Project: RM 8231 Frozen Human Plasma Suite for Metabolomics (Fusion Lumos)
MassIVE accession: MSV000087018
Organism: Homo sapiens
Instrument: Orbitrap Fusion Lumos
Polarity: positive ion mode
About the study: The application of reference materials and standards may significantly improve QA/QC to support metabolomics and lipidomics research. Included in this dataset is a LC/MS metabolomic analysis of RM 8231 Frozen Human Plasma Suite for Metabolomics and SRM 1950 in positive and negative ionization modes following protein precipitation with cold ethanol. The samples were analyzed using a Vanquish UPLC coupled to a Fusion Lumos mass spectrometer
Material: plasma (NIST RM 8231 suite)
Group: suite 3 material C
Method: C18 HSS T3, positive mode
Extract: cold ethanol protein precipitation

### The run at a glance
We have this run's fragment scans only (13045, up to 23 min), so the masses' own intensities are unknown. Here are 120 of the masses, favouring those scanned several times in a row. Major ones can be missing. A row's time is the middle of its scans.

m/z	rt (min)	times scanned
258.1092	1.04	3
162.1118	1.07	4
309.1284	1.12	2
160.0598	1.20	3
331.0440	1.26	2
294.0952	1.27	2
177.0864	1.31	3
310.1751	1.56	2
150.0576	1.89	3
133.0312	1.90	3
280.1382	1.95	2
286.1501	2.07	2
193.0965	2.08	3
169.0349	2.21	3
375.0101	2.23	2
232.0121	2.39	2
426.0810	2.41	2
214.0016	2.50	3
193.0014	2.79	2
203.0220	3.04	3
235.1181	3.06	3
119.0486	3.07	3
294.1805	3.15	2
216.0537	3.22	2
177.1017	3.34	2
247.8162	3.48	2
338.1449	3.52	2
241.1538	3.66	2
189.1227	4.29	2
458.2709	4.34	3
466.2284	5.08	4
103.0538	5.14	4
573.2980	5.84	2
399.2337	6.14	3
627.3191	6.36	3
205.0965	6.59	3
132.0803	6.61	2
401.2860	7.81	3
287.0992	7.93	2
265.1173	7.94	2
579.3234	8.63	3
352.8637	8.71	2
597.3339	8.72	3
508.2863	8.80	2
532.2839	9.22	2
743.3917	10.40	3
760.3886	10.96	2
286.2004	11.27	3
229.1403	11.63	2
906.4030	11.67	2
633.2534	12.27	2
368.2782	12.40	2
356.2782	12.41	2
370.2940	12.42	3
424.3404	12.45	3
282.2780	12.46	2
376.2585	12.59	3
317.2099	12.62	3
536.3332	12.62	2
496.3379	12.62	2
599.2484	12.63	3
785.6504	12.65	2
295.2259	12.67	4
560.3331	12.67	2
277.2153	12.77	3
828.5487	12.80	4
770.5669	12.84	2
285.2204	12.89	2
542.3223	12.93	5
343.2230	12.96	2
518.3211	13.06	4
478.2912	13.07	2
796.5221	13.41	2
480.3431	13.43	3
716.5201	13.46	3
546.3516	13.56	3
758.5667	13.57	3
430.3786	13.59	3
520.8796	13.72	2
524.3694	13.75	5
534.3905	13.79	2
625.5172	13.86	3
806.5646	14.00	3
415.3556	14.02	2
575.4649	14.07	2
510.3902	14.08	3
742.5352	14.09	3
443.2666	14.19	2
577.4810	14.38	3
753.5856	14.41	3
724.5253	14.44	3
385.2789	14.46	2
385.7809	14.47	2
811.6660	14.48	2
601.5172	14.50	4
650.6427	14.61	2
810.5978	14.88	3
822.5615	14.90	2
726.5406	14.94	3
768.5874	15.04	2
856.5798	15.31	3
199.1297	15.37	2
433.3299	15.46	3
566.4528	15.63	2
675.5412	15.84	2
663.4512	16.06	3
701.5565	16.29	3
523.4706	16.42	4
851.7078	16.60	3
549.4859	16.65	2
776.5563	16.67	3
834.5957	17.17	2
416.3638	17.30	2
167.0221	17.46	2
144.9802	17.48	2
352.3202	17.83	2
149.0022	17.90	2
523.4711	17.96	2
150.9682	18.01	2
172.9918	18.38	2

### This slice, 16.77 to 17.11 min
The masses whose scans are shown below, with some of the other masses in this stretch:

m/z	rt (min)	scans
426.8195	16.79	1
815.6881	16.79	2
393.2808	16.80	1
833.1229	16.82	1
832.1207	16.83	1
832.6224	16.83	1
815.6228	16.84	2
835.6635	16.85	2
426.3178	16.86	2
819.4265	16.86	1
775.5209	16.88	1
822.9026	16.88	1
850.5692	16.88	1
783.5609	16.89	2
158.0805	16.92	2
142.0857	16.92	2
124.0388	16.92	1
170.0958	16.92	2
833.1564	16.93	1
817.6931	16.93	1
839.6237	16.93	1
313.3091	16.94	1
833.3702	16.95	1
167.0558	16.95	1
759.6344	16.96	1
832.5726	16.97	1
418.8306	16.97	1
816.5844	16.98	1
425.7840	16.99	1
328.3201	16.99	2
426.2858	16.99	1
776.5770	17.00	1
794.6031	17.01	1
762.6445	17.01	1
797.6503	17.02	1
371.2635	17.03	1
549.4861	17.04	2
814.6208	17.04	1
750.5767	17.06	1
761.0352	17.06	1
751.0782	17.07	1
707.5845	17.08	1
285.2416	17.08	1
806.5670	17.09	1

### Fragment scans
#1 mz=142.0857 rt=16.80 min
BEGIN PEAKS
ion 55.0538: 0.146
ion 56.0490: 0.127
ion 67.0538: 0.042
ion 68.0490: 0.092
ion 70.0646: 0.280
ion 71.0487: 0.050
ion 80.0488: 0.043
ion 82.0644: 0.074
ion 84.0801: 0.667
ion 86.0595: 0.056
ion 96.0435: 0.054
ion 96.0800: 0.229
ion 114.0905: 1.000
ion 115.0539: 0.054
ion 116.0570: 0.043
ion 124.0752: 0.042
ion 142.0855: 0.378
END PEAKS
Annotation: The ion is C7H12NO2+.
Assigned peaks:
  142.0855 C7H12NO2+ (precursor)
  124.0752 C7H10NO+ loss of H2O
  114.0905 C6H12NO+ loss of CO
  96.0800 C6H10N+ loss of CH2O2
  96.0435 C5H6NO+ loss of C2H6O
  86.0595 C4H8NO+ loss of C3H4O
  84.0801 C5H10N+ loss of C2H2O2
  82.0644 C5H8N+ loss of C2H4O2
  80.0488 C5H6N+ loss of C2H6O2
  71.0487 C4H7O+ loss of C3H5NO
  70.0646 C4H8N+ loss of C3H4O2
  68.0490 C4H6N+ loss of C3H6O2
  67.0538 C5H7+ loss of C2H5NO2
  56.0490 C3H6N+ loss of C4H6O2
  55.0538 C4H7+ loss of C3H5NO2

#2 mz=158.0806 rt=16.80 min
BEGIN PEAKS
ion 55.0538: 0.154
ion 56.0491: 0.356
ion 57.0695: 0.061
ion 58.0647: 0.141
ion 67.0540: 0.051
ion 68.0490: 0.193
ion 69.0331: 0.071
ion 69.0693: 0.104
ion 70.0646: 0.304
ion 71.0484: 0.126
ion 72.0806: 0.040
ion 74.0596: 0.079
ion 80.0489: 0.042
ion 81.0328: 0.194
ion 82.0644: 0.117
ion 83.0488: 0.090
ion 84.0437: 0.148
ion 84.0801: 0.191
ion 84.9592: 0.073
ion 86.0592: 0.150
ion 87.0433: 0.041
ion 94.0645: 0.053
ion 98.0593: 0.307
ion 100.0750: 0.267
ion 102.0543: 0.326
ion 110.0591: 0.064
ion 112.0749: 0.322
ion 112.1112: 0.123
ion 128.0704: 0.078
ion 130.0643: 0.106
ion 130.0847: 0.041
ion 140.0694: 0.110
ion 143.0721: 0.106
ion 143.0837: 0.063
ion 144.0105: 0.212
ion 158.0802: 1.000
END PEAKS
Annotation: The ion is C7H12NO3+.
Assigned peaks:
  158.0802 C7H12NO3+ (precursor)
  140.0694 C7H10NO2+ loss of H2O
  130.0847 C6H12NO2+ loss of CO
  128.0704 C6H10NO2+ loss of CH2O
  112.0749 C6H10NO+ loss of CH2O2
  110.0591 C6H8NO+ loss of CH4O2
  102.0543 C4H8NO2+ loss of C3H4O
  100.0750 C5H10NO+ loss of C2H2O2
  98.0593 C5H8NO+ loss of C2H4O2
  94.0645 C6H8N+ loss of CH2O2 + H2O
  87.0433 C4H7O2+ loss of C3H5NO
  86.0592 C4H8NO+ loss of C3H4O2
  84.0801 C5H10N+ loss of C2H2O3
  84.0437 C4H6NO+ loss of C3H6O2
  83.0488 C5H7O+ loss of C2H5NO2
  82.0644 C5H8N+ loss of C2H4O3
  81.0328 C5H5O+ loss of C2H7NO2
  80.0489 C5H6N+ loss of C2H6O3
  74.0596 C3H8NO+ loss of C4H4O2
  72.0806 C4H10N+ loss of C3H2O3
  71.0484 C4H7O+ loss of C3H5NO2
  70.0646 C4H8N+ loss of C3H4O3
  69.0693 C5H9+ loss of C2H3NO3
  69.0331 C4H5O+ loss of C3H7NO2
  68.0490 C4H6N+ loss of C3H6O3
  67.0540 C5H7+ loss of C2H5NO3
  58.0647 C3H8N+
  57.0695 C4H9+
  56.0491 C3H6N+
  55.0538 C4H7+

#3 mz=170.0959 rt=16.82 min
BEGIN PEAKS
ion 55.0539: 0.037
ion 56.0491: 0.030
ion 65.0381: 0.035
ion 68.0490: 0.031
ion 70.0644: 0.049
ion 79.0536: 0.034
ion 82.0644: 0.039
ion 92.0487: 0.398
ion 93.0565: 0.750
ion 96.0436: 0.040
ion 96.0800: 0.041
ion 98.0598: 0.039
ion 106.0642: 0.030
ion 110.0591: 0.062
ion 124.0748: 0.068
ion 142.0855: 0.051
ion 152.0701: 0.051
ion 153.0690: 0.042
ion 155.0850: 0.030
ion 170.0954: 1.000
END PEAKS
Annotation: The ion is C12H12N+. Likely class: Benzene and substituted derivatives.
Assigned peaks:
  170.0954 C12H12N+ (precursor)
  153.0690 C12H9+ loss of NH3
  106.0642 C7H8N+ loss of C5H4
  93.0565 C6H7N+•
  92.0487 C6H6N+ loss of C6H6
  82.0644 C5H8N+ loss of C7H4
  79.0536 C6H7+ loss of C6H5N
  70.0644 C4H8N+
  68.0490 C4H6N+
  65.0381 C5H5+
  56.0491 C3H6N+
  55.0539 C4H7+

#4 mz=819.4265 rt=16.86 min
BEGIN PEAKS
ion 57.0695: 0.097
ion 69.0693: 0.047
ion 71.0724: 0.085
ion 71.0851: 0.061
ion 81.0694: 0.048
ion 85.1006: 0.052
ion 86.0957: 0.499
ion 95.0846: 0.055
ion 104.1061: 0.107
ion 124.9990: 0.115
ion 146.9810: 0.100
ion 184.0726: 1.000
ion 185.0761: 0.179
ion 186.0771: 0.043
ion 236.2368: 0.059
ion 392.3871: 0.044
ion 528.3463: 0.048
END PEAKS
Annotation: Fragments with one fitting formula: 104.1061 C5H14NO+, 95.0846 C7H11+, 86.0957 C5H12N+, 85.1006 C6H13+, 71.0851 C5H11+, 57.0695 C4H9+. No formula scored well. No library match.

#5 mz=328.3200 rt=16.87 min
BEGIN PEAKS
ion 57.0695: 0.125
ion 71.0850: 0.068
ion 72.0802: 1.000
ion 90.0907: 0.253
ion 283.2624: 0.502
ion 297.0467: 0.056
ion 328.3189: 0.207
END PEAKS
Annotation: Ion C20H42NO2+, likely [M+H]+ of C20H41NO2; structure open. Likely class: Fatty Acyls.
Assigned peaks:
  328.3189 C20H42NO2+ (precursor)
  90.0907 C4H12NO+
  72.0802 C4H10N+
  71.0850 C5H11+
  57.0695 C4H9+
Chance of each structure for C20H41NO2 [M+H]+:
  2-(dimethylamino)ethyl hexadecanoate, CCCCCCCCCCCCCCCC(=O)OCCN(C)C 16%
  1-(dimethylamino)ethyl hexadecanoate, CCCCCCCCCCCCCCCC(=O)OC(C)N(C)C 9%
  other 75%

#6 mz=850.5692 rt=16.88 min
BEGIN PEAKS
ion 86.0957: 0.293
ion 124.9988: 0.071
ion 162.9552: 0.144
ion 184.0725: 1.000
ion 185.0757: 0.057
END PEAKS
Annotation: Tentatively the lipid PC 38:3 (C46H86NO8P, [M+K]+). This ion alone may not settle the call.
Assigned peaks:
  162.9552 C2H5KO4P+
  86.0957 C5H12N+

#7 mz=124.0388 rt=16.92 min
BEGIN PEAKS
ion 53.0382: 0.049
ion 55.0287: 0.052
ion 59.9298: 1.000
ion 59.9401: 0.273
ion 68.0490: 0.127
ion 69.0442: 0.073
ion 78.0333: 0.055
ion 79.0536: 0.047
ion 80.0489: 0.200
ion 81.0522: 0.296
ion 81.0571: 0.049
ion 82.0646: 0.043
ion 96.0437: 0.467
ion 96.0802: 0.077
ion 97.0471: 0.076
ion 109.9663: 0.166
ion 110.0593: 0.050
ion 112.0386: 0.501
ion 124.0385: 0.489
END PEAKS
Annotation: Ion C6H6NO2+, likely [M+H]+ of C6H5NO2; structure open.

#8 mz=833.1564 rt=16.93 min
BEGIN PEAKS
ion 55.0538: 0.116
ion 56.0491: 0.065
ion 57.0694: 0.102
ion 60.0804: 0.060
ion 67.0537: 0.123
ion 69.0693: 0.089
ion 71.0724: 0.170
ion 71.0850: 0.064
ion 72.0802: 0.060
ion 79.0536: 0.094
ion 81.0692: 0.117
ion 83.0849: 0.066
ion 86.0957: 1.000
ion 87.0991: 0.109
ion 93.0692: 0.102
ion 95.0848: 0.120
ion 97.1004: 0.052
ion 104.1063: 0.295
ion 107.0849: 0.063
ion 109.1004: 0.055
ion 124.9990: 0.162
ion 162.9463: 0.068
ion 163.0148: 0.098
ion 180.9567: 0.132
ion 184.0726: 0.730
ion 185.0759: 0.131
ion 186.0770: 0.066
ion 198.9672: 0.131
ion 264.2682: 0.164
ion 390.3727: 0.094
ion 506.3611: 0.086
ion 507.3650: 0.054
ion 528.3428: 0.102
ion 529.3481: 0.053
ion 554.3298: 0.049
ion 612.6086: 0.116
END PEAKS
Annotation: Fragments with one fitting formula: 109.1004 C8H13+, 107.0849 C8H11+, 104.1063 C5H14NO+, 97.1004 C7H13+, 95.0848 C7H11+, 93.0692 C7H9+, 86.0957 C5H12N+, 83.0849 C6H11+, 81.0692 C6H9+, 79.0536 C6H7+, 72.0802 C4H10N+, 71.0850 C5H11+, 69.0693 C5H9+, 67.0537 C5H7+, 60.0804 C3H10N+, 57.0694 C4H9+, 56.0491 C3H6N+, 55.0538 C4H7+. Commonly read as 104.1063 (choline), though other structures fit. No formula scored well. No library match.

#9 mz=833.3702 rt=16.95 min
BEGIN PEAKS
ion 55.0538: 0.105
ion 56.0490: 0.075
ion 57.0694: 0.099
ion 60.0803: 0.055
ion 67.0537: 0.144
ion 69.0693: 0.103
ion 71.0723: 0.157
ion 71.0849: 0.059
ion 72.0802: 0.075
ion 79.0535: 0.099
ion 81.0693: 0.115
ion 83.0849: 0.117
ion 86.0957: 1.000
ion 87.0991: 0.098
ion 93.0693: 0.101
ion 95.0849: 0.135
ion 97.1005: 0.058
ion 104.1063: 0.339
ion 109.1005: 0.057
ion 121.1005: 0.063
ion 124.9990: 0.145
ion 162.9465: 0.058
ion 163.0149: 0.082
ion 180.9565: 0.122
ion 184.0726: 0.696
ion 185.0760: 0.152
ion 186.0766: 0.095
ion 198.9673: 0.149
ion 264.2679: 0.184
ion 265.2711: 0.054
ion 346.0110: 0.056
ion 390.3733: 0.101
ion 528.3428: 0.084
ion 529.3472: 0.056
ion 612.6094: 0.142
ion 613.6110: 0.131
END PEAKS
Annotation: Fragments with one fitting formula: 121.1005 C9H13+, 109.1005 C8H13+, 104.1063 C5H14NO+, 97.1005 C7H13+, 95.0849 C7H11+, 93.0693 C7H9+, 86.0957 C5H12N+, 83.0849 C6H11+, 81.0693 C6H9+, 79.0535 C6H7+, 72.0802 C4H10N+, 71.0849 C5H11+, 69.0693 C5H9+, 67.0537 C5H7+, 60.0803 C3H10N+, 57.0694 C4H9+, 56.0490 C3H6N+, 55.0538 C4H7+. Commonly read as 104.1063 (choline), though other structures fit. No formula scored well. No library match.

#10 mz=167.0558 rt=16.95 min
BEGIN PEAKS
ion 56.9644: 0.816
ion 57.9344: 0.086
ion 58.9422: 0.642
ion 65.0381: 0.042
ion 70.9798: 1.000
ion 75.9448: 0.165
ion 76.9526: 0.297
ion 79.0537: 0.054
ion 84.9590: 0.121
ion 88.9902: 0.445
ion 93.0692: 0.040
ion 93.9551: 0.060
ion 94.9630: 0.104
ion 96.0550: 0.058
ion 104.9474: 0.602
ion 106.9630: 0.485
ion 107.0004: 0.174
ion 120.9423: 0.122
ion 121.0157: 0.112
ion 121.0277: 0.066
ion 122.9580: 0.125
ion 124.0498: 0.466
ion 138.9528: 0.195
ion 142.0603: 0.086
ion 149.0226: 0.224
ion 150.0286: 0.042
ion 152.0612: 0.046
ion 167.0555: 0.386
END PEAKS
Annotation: Ion C6H7N4O2+, likely [M+H]+ of C6H6N4O2; structure open. Much of the strong signal is not assigned to this ion.

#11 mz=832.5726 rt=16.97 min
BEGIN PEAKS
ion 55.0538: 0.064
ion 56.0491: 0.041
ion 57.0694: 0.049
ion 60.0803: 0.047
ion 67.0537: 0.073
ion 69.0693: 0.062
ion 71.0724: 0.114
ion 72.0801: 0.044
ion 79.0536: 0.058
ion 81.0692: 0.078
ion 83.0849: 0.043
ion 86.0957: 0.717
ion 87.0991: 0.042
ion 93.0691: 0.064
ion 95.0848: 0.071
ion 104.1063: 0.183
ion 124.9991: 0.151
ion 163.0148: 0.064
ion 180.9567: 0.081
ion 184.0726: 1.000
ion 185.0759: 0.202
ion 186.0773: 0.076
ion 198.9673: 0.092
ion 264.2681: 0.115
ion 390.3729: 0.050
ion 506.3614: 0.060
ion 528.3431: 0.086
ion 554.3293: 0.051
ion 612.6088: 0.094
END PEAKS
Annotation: Tentative composition C48H81NO8P+. What was isolated is the M+2 isotope of that ion.

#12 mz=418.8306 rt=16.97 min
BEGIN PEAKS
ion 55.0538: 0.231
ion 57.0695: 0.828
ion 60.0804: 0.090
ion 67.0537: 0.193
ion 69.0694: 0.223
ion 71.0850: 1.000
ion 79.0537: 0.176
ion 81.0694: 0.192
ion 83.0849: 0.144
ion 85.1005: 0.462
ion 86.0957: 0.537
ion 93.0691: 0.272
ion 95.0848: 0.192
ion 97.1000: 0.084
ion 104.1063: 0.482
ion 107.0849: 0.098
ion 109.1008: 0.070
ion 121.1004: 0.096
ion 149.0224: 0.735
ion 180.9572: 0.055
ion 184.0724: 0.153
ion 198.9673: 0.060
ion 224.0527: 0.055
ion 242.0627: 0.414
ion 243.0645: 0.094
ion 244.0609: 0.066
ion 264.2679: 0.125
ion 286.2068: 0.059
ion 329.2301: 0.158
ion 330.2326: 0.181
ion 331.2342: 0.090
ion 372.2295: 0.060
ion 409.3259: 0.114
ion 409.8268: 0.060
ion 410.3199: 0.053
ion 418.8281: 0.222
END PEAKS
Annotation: Fragments with one fitting formula: 121.1004 C9H13+, 109.1008 C8H13+, 107.0849 C8H11+, 104.1063 C5H14NO+, 95.0848 C7H11+, 93.0691 C7H9+, 86.0957 C5H12N+, 85.1005 C6H13+, 83.0849 C6H11+, 81.0694 C6H9+, 79.0537 C6H7+, 71.0850 C5H11+, 69.0694 C5H9+, 67.0537 C5H7+, 60.0804 C3H10N+, 57.0695 C4H9+, 55.0538 C4H7+. Commonly read as 104.1063 (choline), though other structures fit. No formula scored well. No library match.

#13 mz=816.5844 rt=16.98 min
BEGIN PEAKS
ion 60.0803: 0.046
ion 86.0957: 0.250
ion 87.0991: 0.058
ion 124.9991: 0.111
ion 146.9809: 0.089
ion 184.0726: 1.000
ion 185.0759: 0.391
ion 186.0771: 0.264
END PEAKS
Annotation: Tentative composition C46H84NNaO7P+. Likely class: Glycerophospholipids.
Assigned peaks:
  146.9809 C2H5NaO4P+
  86.0957 C5H12N+
  60.0803 C3H10N+

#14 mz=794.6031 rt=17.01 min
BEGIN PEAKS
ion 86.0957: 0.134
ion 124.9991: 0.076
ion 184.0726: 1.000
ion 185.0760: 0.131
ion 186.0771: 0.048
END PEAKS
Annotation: ether phosphatidylcholine; PC O-38:5; C46H84NO7P; [M+H]+.
Assigned peaks:
  184.0726 C5H15NO4P+
  124.9991 C2H6O4P+
  86.0957 C5H12N+

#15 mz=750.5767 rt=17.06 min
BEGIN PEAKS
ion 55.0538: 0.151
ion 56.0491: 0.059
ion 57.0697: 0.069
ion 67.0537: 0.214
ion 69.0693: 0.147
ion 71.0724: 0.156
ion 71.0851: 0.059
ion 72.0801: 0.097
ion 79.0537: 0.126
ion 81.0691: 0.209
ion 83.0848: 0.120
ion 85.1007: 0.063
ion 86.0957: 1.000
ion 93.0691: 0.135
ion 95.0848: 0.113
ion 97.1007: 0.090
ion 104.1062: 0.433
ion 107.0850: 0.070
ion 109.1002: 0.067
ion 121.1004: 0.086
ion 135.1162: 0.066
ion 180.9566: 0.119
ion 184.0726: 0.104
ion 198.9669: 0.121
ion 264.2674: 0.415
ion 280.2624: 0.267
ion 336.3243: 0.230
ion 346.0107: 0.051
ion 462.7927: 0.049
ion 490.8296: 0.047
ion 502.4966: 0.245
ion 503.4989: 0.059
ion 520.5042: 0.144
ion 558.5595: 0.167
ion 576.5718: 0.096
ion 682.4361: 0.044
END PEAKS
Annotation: Tentative composition C44H81NO6P+. This ion alone may not settle the call.
Assigned peaks:
  520.5042 C34H66NO2+
  336.3243 C22H42NO+
  280.2624 C18H34NO+
  264.2674 C18H34N+
  184.0726 C5H15NO4P+
  135.1162 C10H15+
  121.1004 C9H13+
  109.1002 C8H13+
  107.0850 C8H11+
  104.1062 C5H14NO+
  97.1007 C7H13+
  95.0848 C7H11+
  93.0691 C7H9+
  86.0957 C5H12N+
  85.1007 C6H13+
  83.0848 C6H11+
  81.0691 C6H9+
  79.0537 C6H7+
  72.0801 C4H10N+
  71.0851 C5H11+
  69.0693 C5H9+
  67.0537 C5H7+
  57.0697 C4H9+
  56.0491 C3H6N+
  55.0538 C4H7+

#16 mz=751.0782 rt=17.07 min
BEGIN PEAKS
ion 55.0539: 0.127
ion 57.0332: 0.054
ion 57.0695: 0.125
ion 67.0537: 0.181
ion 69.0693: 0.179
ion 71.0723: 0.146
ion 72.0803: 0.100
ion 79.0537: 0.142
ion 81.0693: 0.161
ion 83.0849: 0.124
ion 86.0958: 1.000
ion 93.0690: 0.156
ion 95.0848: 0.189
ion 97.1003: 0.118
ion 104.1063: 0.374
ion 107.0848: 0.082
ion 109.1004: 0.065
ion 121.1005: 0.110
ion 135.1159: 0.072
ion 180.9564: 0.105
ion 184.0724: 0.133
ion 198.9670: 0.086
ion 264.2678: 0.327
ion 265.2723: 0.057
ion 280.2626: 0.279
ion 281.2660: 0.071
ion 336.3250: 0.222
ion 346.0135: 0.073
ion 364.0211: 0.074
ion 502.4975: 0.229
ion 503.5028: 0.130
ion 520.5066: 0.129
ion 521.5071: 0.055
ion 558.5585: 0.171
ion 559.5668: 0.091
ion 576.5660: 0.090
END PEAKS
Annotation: Fragments with one fitting formula: 135.1159 C10H15+, 121.1005 C9H13+, 109.1004 C8H13+, 107.0848 C8H11+, 104.1063 C5H14NO+, 97.1003 C7H13+, 95.0848 C7H11+, 93.0690 C7H9+, 86.0958 C5H12N+, 83.0849 C6H11+, 81.0693 C6H9+, 79.0537 C6H7+, 72.0803 C4H10N+, 69.0693 C5H9+, 67.0537 C5H7+, 57.0695 C4H9+, 57.0332 C3H5O+, 55.0539 C4H7+. Commonly read as 104.1063 (choline), though other structures fit. No formula scored well. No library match.

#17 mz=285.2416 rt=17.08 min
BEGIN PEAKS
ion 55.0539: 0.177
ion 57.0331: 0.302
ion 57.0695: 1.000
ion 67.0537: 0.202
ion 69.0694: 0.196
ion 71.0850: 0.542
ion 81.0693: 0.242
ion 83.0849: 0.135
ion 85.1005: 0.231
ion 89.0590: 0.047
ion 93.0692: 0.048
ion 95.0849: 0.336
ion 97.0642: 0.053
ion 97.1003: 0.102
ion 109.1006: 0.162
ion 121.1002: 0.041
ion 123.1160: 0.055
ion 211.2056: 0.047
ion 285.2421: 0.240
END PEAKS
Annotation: Ion C17H33O3+, likely [M+H-H2O]+ of C17H34O4; structure open. Likely class: Glycerolipids.
Assigned peaks:
  285.2421 C17H33O3+ (precursor)
  123.1160 C9H15+
  121.1002 C9H13+
  109.1006 C8H13+
  97.1003 C7H13+
  97.0642 C6H9O+
  95.0849 C7H11+
  93.0692 C7H9+
  85.1005 C6H13+
  83.0849 C6H11+
  81.0693 C6H9+
  71.0850 C5H11+
  69.0694 C5H9+
  67.0537 C5H7+
  57.0695 C4H9+
  57.0331 C3H5O+
  55.0539 C4H7+

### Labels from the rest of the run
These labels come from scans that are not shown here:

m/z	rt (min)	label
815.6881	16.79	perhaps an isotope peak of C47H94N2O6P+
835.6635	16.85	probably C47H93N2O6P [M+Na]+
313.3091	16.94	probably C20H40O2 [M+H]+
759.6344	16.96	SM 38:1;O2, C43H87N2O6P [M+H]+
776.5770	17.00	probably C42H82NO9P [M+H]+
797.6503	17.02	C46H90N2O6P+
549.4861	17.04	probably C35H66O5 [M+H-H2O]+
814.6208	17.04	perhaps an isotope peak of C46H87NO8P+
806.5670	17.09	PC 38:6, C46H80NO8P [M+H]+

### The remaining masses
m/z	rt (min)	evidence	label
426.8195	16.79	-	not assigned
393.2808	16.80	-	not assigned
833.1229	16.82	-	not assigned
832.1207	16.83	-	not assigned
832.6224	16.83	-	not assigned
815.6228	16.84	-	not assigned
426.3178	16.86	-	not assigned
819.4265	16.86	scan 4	not assigned
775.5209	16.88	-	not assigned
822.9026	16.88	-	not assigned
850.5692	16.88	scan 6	tentatively PC 38:3, C46H86NO8P [M+K]+
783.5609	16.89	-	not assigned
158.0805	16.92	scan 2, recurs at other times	C7H12NO3+ (perhaps background, or a peak's tail)
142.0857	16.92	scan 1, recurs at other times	C7H12NO2+ (perhaps background, or a peak's tail)
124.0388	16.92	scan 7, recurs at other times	probably C6H5NO2 [M+H]+ (perhaps background, or a peak's tail)
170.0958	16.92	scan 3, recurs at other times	C12H12N+ (perhaps background, or a peak's tail)
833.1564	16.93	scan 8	not assigned
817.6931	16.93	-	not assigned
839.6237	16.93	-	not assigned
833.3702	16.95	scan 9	not assigned
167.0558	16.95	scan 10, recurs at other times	probably C6H6N4O2 [M+H]+ (the spectrum may be mixed) (perhaps background, or a peak's tail)
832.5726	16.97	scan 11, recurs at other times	perhaps an isotope peak of C48H81NO8P+ (perhaps background, or a peak's tail)
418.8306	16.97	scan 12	not assigned
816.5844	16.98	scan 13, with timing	probably [M+Na]+ of the molecule that gives 794.6031 (PC O-38:5)
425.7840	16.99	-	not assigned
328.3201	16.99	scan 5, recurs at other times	probably C20H41NO2 [M+H]+ (perhaps background, or a peak's tail)
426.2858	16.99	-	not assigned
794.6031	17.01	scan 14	PC O-38:5, C46H84NO7P [M+H]+
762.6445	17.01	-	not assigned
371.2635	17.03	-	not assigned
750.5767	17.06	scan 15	tentatively C44H81NO6P+
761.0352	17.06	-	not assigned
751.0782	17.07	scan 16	not assigned
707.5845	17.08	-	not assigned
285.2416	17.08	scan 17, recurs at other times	probably C17H34O4 [M+H-H2O]+ (perhaps background, or a peak's tail)

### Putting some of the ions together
- At 17.01 min, 2 masses probably come from one molecule, PC O-38:5 (C46H84NO7P): 794.6031 [M+H]+ and 816.5844 [M+Na]+.